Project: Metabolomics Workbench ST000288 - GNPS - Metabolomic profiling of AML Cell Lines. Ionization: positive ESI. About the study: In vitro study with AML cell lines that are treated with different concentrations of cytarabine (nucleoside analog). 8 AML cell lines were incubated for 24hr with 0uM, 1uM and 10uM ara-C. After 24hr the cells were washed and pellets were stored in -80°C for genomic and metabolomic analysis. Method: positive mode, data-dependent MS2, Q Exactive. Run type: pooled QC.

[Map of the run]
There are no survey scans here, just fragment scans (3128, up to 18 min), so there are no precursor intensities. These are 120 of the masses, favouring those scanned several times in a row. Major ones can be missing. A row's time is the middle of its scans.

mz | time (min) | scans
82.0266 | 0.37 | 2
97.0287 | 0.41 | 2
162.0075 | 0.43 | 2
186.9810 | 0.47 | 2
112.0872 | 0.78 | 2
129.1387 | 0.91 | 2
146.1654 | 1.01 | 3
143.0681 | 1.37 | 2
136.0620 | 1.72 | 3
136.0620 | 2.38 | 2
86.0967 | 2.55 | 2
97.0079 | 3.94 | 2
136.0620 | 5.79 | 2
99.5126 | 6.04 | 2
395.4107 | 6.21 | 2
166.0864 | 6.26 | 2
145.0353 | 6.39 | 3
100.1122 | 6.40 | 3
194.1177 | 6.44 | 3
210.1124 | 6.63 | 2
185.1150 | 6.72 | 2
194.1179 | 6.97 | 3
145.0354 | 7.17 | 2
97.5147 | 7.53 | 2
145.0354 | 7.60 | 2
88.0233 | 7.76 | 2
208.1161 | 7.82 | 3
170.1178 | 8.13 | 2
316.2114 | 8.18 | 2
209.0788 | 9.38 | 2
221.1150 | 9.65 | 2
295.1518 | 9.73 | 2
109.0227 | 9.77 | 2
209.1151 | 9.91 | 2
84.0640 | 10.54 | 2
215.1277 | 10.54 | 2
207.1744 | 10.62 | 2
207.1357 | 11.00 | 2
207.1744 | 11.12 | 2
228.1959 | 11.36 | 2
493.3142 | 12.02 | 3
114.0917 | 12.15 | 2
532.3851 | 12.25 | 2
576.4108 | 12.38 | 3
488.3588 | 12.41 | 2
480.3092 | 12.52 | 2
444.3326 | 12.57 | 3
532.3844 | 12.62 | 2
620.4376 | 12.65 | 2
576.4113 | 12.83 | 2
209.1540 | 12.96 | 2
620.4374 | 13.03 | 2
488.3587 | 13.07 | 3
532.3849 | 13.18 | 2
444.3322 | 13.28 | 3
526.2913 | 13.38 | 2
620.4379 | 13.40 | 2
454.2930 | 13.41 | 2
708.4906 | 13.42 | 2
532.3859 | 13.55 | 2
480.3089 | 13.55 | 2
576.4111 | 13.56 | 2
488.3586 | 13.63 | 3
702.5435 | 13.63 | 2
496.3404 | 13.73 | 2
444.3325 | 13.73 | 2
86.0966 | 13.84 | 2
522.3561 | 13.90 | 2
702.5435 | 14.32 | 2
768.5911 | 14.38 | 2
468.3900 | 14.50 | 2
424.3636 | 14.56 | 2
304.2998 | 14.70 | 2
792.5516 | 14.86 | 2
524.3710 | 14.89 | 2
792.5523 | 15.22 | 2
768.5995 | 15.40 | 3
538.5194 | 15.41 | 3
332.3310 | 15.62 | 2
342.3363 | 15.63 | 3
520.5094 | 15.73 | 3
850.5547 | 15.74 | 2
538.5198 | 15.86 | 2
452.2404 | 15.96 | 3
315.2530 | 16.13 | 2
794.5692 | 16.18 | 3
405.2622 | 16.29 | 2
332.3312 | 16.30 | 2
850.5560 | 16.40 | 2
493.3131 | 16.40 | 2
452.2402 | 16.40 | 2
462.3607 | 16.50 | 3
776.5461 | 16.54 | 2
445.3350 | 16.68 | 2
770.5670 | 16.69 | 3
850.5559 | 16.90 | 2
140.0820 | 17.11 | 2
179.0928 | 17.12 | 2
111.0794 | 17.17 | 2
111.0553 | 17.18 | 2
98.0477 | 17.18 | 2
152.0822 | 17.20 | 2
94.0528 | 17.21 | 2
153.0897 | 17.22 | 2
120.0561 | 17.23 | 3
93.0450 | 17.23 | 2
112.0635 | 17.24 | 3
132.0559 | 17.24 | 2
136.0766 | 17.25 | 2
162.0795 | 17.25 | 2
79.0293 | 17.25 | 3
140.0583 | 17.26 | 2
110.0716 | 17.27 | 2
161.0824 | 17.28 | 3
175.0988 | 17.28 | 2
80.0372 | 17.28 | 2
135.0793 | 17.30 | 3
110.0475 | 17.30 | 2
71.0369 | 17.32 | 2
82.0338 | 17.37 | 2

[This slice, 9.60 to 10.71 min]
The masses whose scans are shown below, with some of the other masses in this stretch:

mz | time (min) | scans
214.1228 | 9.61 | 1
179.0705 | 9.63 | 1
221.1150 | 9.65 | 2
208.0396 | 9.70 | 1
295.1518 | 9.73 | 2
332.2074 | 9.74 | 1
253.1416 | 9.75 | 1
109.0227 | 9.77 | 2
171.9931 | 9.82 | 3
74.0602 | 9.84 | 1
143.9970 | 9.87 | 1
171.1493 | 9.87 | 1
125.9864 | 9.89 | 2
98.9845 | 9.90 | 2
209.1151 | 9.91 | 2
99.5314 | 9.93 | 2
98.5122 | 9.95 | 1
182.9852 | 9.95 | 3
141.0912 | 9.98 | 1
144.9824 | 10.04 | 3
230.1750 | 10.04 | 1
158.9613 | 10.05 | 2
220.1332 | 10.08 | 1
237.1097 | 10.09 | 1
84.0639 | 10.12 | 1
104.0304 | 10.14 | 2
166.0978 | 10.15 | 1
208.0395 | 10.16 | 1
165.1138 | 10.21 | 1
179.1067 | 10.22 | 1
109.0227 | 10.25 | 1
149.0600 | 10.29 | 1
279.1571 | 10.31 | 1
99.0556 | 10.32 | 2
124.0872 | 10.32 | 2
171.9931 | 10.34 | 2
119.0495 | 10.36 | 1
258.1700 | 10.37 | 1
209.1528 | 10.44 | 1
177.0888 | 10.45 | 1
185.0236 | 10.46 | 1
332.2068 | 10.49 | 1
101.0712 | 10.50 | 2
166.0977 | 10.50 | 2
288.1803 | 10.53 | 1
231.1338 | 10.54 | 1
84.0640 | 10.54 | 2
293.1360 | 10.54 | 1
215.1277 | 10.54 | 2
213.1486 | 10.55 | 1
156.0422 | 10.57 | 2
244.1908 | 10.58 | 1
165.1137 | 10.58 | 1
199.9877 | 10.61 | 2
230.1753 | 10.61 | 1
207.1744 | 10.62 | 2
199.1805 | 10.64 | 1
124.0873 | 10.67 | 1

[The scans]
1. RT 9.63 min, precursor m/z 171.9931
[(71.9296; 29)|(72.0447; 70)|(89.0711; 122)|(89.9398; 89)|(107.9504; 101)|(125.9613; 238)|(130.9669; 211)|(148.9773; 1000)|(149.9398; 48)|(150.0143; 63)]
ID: Reads as inorganic or metal-containing ion.

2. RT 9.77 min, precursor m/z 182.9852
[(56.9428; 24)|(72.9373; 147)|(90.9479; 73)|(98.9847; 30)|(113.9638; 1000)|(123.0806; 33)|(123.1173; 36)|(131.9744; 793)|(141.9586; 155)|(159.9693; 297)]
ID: Reads as inorganic or metal-containing ion.

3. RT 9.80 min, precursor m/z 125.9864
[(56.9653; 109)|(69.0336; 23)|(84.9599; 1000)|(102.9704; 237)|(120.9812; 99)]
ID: Likely calcium adduct ion: CaC3H4NO2+.

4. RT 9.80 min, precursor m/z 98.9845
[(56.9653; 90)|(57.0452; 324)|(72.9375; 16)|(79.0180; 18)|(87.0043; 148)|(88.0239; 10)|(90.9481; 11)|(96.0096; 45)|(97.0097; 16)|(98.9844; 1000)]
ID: Best ion formula, uncertain: C2H4KO2+. The call may need more than this one scan.

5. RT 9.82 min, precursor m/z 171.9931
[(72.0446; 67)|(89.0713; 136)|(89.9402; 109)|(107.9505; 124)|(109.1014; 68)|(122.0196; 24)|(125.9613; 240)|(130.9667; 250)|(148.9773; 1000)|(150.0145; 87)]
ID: Reads as inorganic or metal-containing ion.

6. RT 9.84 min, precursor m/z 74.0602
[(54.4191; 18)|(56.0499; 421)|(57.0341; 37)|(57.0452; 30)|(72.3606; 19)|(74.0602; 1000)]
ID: Likely formula C3H7NO ([M+H]+, ion C3H8NO+). This scan alone may not settle the call.
Possible structures for C3H7NO [M+H]+ (probability):
Aminoacetone, CC(=O)CN 0.37
Acetone oxime, CC(C)=NO 0.06
N-Methylacetamide, CNC(C)=O 0.03
3-Aminopropanal, NCCC=O 0.03
none of these 0.51
Peak assignments:
56.0499 = C3H6N+
57.0341 = C3H5O+
74.0602 = C3H8NO+ (precursor)

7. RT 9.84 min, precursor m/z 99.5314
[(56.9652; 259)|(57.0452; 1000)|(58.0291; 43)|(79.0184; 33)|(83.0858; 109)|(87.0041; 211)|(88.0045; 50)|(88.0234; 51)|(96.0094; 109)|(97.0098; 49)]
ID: No formula scored well. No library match.

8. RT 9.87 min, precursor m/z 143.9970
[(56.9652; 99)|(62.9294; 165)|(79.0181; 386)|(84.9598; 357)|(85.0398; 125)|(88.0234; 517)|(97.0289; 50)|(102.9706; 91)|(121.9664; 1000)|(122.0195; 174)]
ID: No formula scored well. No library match.

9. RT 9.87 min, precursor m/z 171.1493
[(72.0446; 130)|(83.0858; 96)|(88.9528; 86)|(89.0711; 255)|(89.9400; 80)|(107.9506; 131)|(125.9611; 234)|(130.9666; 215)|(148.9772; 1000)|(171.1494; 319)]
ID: Best ion formula, uncertain: C9H19N2O+. Much of the strong signal is not assigned to this ion.

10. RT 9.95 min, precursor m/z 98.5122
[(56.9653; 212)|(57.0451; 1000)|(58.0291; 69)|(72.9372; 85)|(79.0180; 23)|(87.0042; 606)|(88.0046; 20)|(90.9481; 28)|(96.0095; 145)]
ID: No formula scored well. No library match.

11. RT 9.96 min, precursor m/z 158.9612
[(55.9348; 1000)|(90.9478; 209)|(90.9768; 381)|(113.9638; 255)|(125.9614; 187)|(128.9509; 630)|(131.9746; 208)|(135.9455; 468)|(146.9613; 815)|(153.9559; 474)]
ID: Reads as inorganic or metal-containing ion.

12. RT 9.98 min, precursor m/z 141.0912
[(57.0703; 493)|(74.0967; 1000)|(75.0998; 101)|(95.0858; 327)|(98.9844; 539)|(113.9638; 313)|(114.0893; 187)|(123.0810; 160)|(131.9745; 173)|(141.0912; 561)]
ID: Likely formula C8H12O2 ([M+H]+, ion C8H13O2+).

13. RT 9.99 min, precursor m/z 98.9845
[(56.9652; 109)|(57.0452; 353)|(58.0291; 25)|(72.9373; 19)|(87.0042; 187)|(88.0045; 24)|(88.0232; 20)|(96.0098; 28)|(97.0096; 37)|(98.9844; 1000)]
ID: Best ion formula, uncertain: C2H4KO2+. The call may need more than this one scan.

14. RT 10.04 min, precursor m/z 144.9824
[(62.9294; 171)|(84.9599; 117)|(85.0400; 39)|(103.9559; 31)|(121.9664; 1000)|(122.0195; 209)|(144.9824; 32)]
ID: Reads as inorganic or metal-containing ion.

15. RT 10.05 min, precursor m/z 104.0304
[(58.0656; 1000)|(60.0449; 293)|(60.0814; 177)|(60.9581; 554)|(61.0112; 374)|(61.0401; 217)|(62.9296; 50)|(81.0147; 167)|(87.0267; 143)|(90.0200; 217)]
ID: No formula scored well. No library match.

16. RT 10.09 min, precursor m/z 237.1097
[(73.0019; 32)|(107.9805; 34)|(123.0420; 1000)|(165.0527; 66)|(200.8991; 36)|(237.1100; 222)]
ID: Best ion formula, uncertain: C11H18NaO4+.
Peak assignments:
123.0420 = C5H8NaO2+
165.0527 = C7H10NaO3+
237.1100 = C11H18NaO4+ (precursor)

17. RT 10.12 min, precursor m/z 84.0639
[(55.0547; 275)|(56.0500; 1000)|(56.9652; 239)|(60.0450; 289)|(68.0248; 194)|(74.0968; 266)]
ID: No formula scored well. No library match.

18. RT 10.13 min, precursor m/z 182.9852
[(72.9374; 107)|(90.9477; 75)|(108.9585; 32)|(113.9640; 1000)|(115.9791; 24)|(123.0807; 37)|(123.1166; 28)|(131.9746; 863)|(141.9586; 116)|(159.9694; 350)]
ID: Reads as inorganic or metal-containing ion.

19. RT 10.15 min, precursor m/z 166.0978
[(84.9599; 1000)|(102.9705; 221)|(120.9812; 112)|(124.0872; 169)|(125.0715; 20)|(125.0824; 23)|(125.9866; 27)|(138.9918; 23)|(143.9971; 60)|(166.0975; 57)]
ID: Best ion formula, uncertain: C8H12N3O+. The call may need more than this one scan. Much of the strong signal is not assigned to this ion.

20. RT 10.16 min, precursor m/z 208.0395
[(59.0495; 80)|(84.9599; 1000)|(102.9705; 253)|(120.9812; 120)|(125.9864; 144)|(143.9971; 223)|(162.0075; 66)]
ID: Likely calcium adduct ion: CaC7H10N3O2+.

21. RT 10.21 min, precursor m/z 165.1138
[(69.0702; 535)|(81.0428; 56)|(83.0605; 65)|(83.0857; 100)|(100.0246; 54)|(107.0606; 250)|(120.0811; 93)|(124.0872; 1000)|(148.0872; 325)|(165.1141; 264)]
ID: The ion is C8H13N4+. This scan alone may not settle the call.
Peak assignments:
69.0702 = C5H9+
83.0605 = C4H7N2+
83.0857 = C6H11+
107.0606 = C6H7N2+
124.0872 = C6H10N3+
148.0872 = C8H10N3+
165.1141 = C8H13N4+ (precursor)

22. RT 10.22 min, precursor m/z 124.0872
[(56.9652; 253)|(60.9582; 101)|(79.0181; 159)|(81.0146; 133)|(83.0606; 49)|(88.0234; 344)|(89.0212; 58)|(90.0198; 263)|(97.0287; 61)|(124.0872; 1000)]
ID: The ion is C6H10N3+. May be an in-source fragment. Much of the strong signal is not assigned to this ion.

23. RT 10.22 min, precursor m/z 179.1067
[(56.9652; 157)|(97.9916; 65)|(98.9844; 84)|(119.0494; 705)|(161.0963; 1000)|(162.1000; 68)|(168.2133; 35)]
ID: Likely formula C11H14O2 ([M+H]+, ion C11H15O2+).
Peak assignments:
119.0494 = C8H7O+
161.0963 = C11H13O+

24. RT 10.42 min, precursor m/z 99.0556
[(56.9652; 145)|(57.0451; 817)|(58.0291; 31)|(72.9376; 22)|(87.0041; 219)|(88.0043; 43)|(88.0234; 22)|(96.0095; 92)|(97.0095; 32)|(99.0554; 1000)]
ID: Likely formula C4H6N2O ([M+H]+, ion C4H7N2O+). This scan alone may not settle the call.
Possible structures for C4H6N2O [M+H]+ (probability):
3,5-dimethyl-1,2,4-oxadiazole, Cc1noc(C)n1 0.10
none of these 0.90
Peak assignments:
57.0451 = C2H5N2+
99.0554 = C4H7N2O+ (precursor)

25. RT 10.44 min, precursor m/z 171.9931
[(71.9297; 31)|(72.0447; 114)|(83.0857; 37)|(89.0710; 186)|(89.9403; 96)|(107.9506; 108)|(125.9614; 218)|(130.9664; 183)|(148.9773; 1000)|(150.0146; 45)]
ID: Reads as inorganic or metal-containing ion.

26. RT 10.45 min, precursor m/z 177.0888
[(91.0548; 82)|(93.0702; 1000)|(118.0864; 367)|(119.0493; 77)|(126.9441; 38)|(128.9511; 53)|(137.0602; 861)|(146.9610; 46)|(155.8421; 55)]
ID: No formula scored well. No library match.

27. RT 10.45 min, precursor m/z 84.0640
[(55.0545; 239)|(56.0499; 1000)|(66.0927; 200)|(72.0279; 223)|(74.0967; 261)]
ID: Likely formula C4H6N2 ([M+H]+, ion C4H7N2+). The selected precursor is its M+1 isotope peak.

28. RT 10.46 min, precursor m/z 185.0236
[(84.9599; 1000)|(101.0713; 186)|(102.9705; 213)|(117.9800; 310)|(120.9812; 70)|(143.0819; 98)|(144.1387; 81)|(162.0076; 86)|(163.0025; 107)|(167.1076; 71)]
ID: No formula scored well. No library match.

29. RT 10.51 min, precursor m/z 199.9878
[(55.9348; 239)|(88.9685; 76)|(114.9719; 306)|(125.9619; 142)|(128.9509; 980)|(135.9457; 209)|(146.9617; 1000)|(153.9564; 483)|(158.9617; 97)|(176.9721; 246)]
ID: Reads as inorganic or metal-containing ion.

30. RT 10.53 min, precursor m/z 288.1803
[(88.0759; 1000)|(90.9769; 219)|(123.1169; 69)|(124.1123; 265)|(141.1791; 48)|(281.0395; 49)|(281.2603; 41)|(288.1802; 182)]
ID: Best ion formula, uncertain: C14H26NO5+. This ion alone may not settle the call.
Peak assignments:
123.1169 = C9H15+
288.1802 = C14H26NO5+ (precursor)

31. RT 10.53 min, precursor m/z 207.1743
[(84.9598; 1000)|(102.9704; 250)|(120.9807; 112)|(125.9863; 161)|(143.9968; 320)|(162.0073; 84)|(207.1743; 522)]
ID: Best ion formula, uncertain: C14H23O+. The call may need more than this one scan. Much of the strong signal is not assigned to this ion.

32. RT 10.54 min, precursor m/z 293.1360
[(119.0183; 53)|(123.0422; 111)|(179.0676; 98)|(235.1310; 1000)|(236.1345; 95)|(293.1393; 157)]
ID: Best ion formula, uncertain: C14H22NaO5+.
Peak assignments:
123.0422 = C5H8NaO2+
179.0676 = C8H12NaO3+
235.1310 = C12H20NaO3+
293.1393 = C14H22NaO5+ (precursor)

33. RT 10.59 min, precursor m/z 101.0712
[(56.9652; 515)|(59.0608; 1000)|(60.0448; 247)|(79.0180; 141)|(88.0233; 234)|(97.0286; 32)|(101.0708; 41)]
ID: Best ion formula, uncertain: C4H9N2O+. This ion alone may not settle the call.
Peak assignments:
59.0608 = C2H7N2+
60.0448 = C2H6NO+
101.0708 = C4H9N2O+ (precursor)

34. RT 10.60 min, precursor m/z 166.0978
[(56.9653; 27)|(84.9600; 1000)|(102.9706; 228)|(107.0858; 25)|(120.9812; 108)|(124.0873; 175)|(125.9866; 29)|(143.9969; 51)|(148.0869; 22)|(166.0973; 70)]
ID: Best ion formula, uncertain: C8H12N3O+. The call may need more than this one scan. Much of the strong signal is not assigned to this ion.

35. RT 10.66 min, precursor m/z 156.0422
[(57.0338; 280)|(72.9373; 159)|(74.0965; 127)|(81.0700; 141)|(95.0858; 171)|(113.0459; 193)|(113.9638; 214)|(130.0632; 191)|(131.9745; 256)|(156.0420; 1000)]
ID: No formula scored well. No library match.

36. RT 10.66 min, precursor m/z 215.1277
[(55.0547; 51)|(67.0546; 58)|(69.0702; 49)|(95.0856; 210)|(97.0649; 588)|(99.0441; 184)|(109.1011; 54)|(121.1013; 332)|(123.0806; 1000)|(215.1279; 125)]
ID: Likely formula C11H18O4 ([M+H]+, ion C11H19O4+).
Peak assignments:
55.0547 = C4H7+
67.0546 = C5H7+
69.0702 = C5H9+
95.0856 = C7H11+
97.0649 = C6H9O+
99.0441 = C5H7O2+
109.1011 = C8H13+
121.1013 = C9H13+
123.0806 = C8H11O+
215.1279 = C11H19O4+ (precursor)

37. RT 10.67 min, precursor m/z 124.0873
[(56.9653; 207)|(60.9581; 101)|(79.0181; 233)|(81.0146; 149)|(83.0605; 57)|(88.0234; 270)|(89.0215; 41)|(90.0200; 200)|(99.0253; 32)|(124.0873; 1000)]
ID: Best ion formula, uncertain: C6H10N3+. The call may need more than this one scan.

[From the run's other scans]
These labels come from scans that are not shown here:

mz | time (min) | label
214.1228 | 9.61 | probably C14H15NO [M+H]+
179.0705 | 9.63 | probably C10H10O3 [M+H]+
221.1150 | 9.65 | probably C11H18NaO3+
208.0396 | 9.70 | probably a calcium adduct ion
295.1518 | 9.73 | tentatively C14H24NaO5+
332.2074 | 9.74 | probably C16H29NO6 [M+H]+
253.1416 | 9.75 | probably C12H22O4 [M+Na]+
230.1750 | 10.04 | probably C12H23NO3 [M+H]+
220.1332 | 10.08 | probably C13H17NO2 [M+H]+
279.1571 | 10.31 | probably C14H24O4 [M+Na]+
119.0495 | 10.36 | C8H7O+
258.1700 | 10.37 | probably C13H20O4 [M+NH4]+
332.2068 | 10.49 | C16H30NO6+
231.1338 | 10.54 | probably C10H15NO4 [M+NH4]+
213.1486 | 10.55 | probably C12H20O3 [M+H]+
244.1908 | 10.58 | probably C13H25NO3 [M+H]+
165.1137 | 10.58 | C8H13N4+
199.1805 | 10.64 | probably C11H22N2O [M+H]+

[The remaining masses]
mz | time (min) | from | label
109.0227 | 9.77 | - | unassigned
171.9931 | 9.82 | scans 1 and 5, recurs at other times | probably an inorganic or metal-containing ion (perhaps background, or a peak's tail)
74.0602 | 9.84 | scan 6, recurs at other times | probably C3H7NO [M+H]+ (perhaps background, or a peak's tail)
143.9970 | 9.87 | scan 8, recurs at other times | unassigned (perhaps background, or a peak's tail)
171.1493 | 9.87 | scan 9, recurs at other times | tentatively C9H19N2O+ (the spectrum may be mixed) (perhaps background, or a peak's tail)
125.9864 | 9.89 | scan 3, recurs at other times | probably a calcium adduct ion (perhaps background, or a peak's tail)
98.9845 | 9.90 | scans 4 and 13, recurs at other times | tentatively C2H4KO2+ (perhaps background, or a peak's tail)
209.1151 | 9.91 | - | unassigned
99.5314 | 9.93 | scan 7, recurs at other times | unassigned (perhaps background, or a peak's tail)
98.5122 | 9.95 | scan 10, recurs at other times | unassigned (perhaps background, or a peak's tail)
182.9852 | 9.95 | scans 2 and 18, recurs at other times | probably an inorganic or metal-containing ion (perhaps background, or a peak's tail)
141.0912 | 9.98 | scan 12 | probably C8H12O2 [M+H]+
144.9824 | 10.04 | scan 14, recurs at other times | probably an inorganic or metal-containing ion (perhaps background, or a peak's tail)
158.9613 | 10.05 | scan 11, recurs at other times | probably an inorganic or metal-containing ion (perhaps background, or a peak's tail)
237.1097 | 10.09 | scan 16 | tentatively C11H18NaO4+
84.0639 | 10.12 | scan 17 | unassigned
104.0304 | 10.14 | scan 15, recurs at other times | unassigned (perhaps background, or a peak's tail)
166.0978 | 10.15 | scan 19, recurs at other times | tentatively C8H12N3O+ (the spectrum may be mixed) (perhaps background, or a peak's tail)
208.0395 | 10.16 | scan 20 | probably a calcium adduct ion
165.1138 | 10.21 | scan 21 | probably C8H13N4+
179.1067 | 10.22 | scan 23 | probably C11H14O2 [M+H]+
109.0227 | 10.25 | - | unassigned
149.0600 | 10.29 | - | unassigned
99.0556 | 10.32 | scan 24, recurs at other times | probably C4H6N2O [M+H]+ (perhaps background, or a peak's tail)
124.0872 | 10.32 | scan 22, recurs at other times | probably C6H10N3+ (the spectrum may be mixed) (perhaps background, or a peak's tail)
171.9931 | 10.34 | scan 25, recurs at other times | probably an inorganic or metal-containing ion (perhaps background, or a peak's tail)
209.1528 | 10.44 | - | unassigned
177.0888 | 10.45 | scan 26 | unassigned
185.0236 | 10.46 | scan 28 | unassigned
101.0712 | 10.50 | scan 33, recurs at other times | tentatively C4H9N2O+ (perhaps background, or a peak's tail)
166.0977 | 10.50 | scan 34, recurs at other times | tentatively C8H12N3O+ (the spectrum may be mixed) (perhaps background, or a peak's tail)
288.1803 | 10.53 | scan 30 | tentatively C14H26NO5+
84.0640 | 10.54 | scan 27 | perhaps an isotope peak of C4H7N2+
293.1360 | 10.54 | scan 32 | tentatively C14H22NaO5+
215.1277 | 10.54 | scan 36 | probably C11H18O4 [M+H]+
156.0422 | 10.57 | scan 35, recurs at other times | unassigned (perhaps background, or a peak's tail)
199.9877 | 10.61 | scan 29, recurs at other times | probably an inorganic or metal-containing ion (perhaps background, or a peak's tail)
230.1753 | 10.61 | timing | probably [M+NH4]+ of the molecule that gives 213.1486 (C12H20O3)
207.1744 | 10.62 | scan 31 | tentatively C14H23O+ (the spectrum may be mixed)
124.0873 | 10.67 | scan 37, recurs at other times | tentatively C6H10N3+ (perhaps background, or a peak's tail)

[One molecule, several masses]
- At 10.55 min, 2 masses probably come from one molecule, C12H20O3: 213.1486 [M+H]+ and 230.1753 [M+NH4]+.